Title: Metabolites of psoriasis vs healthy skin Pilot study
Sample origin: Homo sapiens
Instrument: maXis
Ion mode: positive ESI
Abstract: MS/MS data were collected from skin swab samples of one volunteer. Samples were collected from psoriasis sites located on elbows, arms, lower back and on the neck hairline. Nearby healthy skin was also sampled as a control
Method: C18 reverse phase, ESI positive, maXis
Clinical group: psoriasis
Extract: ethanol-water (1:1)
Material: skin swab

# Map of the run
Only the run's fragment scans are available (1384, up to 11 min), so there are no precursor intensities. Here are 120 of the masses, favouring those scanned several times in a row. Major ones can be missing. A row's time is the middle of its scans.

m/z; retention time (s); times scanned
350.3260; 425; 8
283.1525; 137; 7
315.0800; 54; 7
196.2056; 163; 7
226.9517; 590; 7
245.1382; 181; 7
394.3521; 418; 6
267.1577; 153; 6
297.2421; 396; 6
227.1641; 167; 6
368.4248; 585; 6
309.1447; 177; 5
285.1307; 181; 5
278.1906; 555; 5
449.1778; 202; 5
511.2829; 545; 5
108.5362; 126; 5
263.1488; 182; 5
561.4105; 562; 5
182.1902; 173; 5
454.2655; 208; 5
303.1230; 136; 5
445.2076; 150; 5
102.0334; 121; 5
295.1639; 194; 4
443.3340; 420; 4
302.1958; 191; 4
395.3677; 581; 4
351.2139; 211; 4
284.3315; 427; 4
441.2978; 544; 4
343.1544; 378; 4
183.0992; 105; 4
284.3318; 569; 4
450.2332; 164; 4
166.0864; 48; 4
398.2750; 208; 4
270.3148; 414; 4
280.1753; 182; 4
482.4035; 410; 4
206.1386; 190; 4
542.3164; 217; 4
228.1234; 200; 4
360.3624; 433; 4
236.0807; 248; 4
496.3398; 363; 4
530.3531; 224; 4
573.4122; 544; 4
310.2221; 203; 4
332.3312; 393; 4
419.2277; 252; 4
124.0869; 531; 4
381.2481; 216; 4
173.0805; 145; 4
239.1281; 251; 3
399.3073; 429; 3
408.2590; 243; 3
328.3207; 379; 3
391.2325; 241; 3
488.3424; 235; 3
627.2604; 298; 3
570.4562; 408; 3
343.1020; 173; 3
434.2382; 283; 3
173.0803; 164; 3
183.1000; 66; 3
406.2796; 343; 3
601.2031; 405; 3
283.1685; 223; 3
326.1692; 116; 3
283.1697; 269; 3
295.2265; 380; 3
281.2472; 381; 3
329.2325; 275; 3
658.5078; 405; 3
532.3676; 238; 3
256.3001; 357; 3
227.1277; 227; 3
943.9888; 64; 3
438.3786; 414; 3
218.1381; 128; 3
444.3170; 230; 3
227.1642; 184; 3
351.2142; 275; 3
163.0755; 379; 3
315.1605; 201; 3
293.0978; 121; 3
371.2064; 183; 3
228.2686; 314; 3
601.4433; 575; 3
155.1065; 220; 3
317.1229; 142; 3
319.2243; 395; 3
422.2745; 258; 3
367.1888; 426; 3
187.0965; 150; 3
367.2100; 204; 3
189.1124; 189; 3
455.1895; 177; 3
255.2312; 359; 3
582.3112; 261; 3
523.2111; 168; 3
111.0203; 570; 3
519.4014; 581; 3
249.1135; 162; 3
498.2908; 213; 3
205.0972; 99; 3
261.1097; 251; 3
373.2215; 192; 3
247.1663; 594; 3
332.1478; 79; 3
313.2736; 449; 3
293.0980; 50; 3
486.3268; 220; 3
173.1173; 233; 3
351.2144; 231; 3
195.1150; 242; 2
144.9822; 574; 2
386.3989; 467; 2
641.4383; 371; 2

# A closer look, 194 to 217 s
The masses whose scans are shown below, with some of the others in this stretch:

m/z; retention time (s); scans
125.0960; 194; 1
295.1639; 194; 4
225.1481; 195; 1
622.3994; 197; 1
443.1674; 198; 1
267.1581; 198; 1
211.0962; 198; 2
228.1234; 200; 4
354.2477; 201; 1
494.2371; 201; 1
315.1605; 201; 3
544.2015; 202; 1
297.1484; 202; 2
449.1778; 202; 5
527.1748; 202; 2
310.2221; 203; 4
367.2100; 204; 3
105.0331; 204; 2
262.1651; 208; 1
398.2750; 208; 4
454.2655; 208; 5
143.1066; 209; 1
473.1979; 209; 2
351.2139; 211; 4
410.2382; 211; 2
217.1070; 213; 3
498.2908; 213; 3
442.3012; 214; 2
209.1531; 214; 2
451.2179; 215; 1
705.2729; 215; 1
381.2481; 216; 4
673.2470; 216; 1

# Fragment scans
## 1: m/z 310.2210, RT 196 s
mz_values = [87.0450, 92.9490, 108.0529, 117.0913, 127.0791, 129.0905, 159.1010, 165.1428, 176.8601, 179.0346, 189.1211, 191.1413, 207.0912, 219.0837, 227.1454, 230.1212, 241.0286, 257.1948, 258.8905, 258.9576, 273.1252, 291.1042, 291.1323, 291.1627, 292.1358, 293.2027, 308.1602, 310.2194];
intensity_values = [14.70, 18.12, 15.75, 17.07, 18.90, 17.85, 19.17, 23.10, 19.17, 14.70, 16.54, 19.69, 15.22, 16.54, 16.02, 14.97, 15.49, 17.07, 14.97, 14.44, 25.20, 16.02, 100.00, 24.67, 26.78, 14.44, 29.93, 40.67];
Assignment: Fragments with one fitting formula: 117.0913 C6H13O2+.

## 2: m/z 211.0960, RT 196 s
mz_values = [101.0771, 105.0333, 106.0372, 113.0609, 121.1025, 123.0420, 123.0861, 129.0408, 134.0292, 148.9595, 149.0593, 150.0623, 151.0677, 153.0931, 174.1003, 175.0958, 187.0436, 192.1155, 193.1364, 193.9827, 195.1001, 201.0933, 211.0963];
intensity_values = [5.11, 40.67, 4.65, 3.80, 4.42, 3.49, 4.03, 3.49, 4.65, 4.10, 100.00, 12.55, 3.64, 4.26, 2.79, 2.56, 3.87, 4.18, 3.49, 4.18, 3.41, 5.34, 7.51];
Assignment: Tentatively 2-(2-Hydroxyethoxy)ethyl benzoate, O=C(OCCOCCO)c1ccccc1 (C11H14O4, [M+H]+). (p = 0.68). Class: Benzene and substituted derivatives. A better scan would help confirm this.
Peak formulas, by exact mass:
- 105.0333 C7H5O+
- 149.0593 C9H9O2+
- 211.0963 precursor
Chance of each structure for C11H14O4 [M+H]+:
- 2-(2-Hydroxyethoxy)ethyl benzoate, O=C(OCCOCCO)c1ccccc1, p=0.68
- something else, p=0.32

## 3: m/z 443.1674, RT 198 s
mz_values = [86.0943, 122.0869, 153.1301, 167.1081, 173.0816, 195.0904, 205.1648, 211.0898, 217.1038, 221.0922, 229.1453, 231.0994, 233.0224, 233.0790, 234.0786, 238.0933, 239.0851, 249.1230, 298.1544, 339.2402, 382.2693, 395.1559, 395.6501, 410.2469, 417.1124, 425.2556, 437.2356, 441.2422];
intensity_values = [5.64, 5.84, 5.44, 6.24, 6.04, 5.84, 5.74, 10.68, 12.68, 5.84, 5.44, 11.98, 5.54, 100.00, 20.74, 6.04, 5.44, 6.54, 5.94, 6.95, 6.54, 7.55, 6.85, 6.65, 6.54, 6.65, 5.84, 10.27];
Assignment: Ion formula probably C22H28NaO8+. (p = 0.81).
Peak formulas, by exact mass:
- 173.0816 C8H13O4+
- 217.1038 C8H18NaO5+
- 231.0994 C12H16NaO3+
- 233.0790 C11H14NaO4+
- 239.0851 C19H11+

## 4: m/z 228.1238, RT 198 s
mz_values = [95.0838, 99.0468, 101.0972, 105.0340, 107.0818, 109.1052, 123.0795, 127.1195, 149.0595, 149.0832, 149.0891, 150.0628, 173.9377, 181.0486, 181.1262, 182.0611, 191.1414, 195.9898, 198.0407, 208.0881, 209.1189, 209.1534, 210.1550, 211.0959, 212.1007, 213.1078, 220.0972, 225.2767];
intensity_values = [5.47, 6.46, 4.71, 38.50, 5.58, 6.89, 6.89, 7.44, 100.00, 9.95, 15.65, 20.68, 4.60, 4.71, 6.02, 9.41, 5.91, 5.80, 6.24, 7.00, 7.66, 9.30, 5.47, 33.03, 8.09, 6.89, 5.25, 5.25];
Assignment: Likely 2-(2-Hydroxyethoxy)ethyl benzoate, O=C(OCCOCCO)c1ccccc1 (C11H14O4, [M+NH4]+). A better scan would help confirm this. (p = 0.71).
Peak formulas, by exact mass:
- 105.0340 C7H5O+ benzoyl
- 123.0795 C8H11O+
- 149.0595 C9H9O2+
- 211.0959 C11H15O4+
Chance of each structure for C11H14O4 [M+NH4]+:
- 2-(2-Hydroxyethoxy)ethyl benzoate, O=C(OCCOCCO)c1ccccc1, p=0.71
- something else, p=0.29

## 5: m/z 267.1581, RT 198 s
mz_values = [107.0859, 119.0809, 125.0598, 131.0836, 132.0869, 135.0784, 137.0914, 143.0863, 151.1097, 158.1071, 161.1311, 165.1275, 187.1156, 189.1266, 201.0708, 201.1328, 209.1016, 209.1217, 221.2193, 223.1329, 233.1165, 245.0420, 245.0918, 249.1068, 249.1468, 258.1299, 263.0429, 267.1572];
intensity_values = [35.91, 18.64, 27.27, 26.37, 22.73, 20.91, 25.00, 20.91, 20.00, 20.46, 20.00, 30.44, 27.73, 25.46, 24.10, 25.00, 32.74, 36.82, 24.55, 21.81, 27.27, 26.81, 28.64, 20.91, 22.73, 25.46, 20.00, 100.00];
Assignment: Mass differences fit H2O to 249.1468. Fragments with one fitting formula: 165.1275 C11H17O+, 125.0598 C7H9O2+, 119.0809 C4H11N2O2+, 107.0859 C8H11+.

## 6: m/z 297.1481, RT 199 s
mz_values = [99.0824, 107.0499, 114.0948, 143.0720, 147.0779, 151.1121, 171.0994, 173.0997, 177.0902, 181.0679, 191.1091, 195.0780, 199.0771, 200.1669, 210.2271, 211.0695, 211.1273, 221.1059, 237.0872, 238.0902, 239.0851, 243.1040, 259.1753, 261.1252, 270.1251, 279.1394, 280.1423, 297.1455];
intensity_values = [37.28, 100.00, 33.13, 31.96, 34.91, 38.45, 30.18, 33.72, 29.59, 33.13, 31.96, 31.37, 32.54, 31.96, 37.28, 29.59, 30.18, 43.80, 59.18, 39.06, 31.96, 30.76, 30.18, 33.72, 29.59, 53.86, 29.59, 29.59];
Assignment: Ion formula probably C19H21O3+. A better scan would help confirm this. Some main peaks are unassigned, so the spectrum may be mixed.

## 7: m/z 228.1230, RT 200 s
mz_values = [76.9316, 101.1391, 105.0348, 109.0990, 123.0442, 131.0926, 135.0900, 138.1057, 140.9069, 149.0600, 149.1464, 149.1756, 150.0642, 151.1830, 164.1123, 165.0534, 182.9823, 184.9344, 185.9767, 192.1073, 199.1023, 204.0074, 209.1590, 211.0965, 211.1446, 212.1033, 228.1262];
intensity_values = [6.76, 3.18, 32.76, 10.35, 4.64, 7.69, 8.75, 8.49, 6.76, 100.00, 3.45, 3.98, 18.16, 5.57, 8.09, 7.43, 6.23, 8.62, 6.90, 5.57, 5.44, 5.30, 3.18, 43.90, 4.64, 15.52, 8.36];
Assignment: Likely 2-(2-Hydroxyethoxy)ethyl benzoate, O=C(OCCOCCO)c1ccccc1 (C11H14O4, [M+NH4]+). (p = 0.71). Class: Benzene and substituted derivatives. A better scan would help confirm this.
Peak formulas, by exact mass:
- 123.0442 C7H7O2+
- 149.0600 C9H9O2+
- 211.0965 C11H15O4+
- 212.1033 C11H16O4+•
Chance of each structure for C11H14O4 [M+NH4]+:
- 2-(2-Hydroxyethoxy)ethyl benzoate, O=C(OCCOCCO)c1ccccc1, p=0.71
- something else, p=0.29

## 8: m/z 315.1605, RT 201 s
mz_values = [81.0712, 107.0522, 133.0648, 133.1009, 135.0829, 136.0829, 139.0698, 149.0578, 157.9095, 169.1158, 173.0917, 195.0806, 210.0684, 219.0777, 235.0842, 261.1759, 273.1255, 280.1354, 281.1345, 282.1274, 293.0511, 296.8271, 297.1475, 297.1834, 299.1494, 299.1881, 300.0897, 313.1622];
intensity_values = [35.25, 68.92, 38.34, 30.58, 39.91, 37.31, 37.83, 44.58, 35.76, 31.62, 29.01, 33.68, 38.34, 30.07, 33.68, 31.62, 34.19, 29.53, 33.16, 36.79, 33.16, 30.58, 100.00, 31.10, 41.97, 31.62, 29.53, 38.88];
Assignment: Ion formula probably C19H23O4+. A better scan would help confirm this. Some main peaks are unassigned, so the spectrum may be mixed.

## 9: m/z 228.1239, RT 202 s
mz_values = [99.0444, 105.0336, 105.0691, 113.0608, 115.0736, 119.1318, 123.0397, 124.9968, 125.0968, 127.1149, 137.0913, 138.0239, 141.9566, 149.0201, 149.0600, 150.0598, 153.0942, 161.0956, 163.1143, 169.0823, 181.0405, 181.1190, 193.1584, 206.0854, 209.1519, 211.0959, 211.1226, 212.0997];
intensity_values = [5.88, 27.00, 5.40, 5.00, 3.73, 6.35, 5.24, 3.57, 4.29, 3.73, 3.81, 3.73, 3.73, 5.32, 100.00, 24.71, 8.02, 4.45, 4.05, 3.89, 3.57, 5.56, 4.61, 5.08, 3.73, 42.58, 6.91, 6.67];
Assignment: Likely 2-(2-Hydroxyethoxy)ethyl benzoate, O=C(OCCOCCO)c1ccccc1 (C11H14O4, [M+NH4]+). (p = 0.72).
Peak formulas, by exact mass:
- 99.0444 C5H7O2+
- 105.0336 C7H5O+ benzoyl
- 105.0691 C8H9+
- 125.0968 C8H13O+
- 149.0600 C9H9O2+
- 211.0959 C11H15O4+
Chance of each structure for C11H14O4 [M+NH4]+:
- 2-(2-Hydroxyethoxy)ethyl benzoate, O=C(OCCOCCO)c1ccccc1, p=0.72
- something else, p=0.28

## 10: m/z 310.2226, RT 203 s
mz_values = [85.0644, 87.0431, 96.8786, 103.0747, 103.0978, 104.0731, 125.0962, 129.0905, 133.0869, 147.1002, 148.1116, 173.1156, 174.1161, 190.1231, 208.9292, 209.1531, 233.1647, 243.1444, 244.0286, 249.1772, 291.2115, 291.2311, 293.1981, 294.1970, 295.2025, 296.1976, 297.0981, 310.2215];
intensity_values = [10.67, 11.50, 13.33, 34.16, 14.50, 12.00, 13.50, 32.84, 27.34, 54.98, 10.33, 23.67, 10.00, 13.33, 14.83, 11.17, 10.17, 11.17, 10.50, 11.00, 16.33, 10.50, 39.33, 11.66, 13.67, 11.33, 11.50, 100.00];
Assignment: Fragments with one fitting formula: 103.0978 C3H11N4+.

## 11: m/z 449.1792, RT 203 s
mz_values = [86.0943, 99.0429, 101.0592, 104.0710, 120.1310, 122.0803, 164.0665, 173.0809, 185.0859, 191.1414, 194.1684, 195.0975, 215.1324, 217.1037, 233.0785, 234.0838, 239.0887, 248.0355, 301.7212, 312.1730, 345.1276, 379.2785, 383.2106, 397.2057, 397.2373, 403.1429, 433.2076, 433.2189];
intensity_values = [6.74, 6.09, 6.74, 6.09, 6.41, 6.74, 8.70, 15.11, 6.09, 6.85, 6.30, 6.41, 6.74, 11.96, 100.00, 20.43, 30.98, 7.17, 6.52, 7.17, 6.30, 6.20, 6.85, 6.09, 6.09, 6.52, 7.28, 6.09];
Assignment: Fragments with one fitting formula: 173.0809 C8H13O4+, 104.0710 C4H10NO2+.

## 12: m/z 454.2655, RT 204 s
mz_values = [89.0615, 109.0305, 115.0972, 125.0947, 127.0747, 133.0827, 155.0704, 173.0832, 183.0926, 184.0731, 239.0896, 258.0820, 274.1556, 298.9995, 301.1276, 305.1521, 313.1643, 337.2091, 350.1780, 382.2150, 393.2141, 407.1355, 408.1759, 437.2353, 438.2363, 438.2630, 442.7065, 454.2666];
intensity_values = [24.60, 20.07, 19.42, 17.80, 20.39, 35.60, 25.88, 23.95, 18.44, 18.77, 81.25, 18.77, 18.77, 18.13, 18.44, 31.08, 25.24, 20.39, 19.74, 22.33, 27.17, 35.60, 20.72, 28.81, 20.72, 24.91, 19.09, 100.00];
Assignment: Fragments with one fitting formula: 155.0704 C8H11O3+, 115.0972 C4H11N4+.

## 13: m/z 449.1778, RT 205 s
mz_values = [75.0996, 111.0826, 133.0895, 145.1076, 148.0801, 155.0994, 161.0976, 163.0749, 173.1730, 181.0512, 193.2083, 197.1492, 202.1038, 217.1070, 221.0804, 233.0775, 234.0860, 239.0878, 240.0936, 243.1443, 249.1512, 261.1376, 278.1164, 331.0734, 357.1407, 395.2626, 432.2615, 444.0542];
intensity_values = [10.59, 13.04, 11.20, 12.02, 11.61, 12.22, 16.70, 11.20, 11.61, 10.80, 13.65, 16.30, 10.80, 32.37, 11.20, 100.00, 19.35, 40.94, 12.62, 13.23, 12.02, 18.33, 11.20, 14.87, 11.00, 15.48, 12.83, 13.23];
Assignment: Unassigned.

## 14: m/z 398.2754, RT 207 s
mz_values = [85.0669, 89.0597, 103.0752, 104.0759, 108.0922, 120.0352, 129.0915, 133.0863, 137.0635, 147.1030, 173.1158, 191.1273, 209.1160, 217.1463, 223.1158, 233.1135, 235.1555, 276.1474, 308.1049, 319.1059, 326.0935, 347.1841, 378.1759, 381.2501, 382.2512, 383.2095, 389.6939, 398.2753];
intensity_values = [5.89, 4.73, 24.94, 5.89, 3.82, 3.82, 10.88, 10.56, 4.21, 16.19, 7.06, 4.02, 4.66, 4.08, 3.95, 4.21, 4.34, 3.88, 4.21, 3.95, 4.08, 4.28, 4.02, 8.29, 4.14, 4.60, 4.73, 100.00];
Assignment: Ion formula probably C18H40NO8+.

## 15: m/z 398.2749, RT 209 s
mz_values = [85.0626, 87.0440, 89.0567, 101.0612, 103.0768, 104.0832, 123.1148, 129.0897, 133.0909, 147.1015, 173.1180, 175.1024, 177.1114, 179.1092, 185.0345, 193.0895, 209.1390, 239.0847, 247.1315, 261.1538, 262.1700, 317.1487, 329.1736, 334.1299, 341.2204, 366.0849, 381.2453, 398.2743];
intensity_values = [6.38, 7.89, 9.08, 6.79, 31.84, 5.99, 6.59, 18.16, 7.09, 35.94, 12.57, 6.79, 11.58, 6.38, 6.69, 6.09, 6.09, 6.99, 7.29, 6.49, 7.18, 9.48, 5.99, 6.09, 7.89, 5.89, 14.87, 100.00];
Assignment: Fragments with one fitting formula: 147.1015 C7H15O3+, 87.0440 C4H7O2+.

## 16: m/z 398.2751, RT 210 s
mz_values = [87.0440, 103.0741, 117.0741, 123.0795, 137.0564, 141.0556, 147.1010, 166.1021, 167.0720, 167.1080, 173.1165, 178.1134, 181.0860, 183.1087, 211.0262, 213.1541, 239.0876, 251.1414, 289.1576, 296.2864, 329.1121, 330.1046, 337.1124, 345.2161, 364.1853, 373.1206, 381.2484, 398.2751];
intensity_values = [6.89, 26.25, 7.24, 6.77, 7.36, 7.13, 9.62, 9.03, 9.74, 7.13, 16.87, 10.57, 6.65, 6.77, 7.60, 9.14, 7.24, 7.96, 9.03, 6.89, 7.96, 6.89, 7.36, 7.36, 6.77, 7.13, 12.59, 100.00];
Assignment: Mass differences fit NH3 to 381.2484. Fragments with one fitting formula: 87.0440 C4H7O2+.

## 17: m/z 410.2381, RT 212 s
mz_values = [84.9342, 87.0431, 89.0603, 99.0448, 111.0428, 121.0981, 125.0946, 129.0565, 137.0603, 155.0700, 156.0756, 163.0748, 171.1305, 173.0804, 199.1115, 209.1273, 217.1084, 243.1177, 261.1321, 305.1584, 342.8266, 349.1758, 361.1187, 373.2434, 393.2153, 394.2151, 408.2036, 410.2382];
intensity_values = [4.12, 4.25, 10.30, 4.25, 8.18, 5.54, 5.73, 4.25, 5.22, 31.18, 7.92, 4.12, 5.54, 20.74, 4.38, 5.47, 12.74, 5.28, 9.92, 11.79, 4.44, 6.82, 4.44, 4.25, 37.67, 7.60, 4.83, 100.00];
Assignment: Fragments with one fitting formula: 155.0700 C8H11O3+, 137.0603 C8H9O2+, 89.0603 C4H9O2+. Possible markers: 89.0603 (polyethylene glycol unit).

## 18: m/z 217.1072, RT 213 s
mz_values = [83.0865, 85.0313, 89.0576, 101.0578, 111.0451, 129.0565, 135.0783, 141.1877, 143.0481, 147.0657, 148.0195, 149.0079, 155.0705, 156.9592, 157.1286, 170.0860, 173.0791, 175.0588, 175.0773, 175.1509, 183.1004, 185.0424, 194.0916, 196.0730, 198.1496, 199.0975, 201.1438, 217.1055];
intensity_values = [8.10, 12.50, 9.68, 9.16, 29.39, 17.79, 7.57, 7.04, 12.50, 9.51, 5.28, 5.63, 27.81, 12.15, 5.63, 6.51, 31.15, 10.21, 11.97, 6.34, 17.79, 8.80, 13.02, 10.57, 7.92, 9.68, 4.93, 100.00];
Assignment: Ion formula probably C9H14N4NaO+. A better scan would help confirm this.

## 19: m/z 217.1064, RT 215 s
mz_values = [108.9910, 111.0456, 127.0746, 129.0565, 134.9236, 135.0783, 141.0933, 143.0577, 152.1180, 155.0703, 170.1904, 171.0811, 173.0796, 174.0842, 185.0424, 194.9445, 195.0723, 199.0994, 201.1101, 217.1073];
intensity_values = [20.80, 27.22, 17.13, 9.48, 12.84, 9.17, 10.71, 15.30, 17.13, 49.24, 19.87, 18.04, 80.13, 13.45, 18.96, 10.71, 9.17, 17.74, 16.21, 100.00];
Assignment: Ion formula probably C9H14N4NaO+.

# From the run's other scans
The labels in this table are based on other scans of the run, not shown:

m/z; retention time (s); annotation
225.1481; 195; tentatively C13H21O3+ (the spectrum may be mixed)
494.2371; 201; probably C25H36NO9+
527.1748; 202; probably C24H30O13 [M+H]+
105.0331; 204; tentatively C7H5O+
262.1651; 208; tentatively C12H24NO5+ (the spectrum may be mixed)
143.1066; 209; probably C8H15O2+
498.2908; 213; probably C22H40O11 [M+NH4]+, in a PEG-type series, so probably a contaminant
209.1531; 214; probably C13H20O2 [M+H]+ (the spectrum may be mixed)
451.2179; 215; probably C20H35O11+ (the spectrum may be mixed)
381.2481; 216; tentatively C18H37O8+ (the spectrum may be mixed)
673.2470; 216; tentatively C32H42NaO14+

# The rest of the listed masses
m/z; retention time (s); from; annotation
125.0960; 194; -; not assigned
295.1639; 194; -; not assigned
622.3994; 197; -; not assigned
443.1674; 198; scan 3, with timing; probably [2M+Na]+ of the molecule that gives 228.1234 (likely 2-(2-Hydroxyethoxy)ethyl benzoate), usually a lab contaminant
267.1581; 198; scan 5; not assigned
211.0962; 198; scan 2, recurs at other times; tentatively 2-(2-Hydroxyethoxy)ethyl benzoate, C11H14O4 [M+H]+, usually a lab contaminant (perhaps background, or a peak's tail)
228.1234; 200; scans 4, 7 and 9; likely 2-(2-Hydroxyethoxy)ethyl benzoate, C11H14O4 [M+NH4]+, usually a lab contaminant
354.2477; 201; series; likely a PEG-type polymer or detergent, in a series with steps of C2H4O
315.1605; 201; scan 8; tentatively C19H23O4+ (the spectrum may be mixed)
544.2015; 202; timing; probably [M+NH4]+ of the molecule that gives 527.1748 (C24H30O13)
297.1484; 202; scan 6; tentatively C19H21O3+ (the spectrum may be mixed)
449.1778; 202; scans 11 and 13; not assigned
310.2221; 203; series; likely a PEG-type polymer or detergent, in a series with steps of C2H4O
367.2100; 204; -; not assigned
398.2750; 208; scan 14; tentatively C18H40NO8+, in a PEG-type series, so probably a contaminant
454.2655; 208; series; likely a PEG-type polymer or detergent, in a series with steps of C2H4O
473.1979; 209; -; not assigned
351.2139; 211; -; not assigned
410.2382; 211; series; likely a PEG-type polymer or detergent, in a series with steps of C2H4O
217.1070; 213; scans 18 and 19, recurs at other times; tentatively C9H14N4NaO+ (perhaps background, or a peak's tail)
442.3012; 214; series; likely a PEG-type polymer or detergent, in a series with steps of C2H4O
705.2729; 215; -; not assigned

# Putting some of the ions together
- At 200 s, 2 masses probably come from one molecule, likely 2-(2-Hydroxyethoxy)ethyl benzoate (C11H14O4), usually a lab contaminant: 228.1234 [M+NH4]+ and 443.1674 [2M+Na]+.
- At 202 s, 2 masses probably come from one molecule, C24H30O13: 527.1748 [M+H]+ and 544.2015 [M+NH4]+.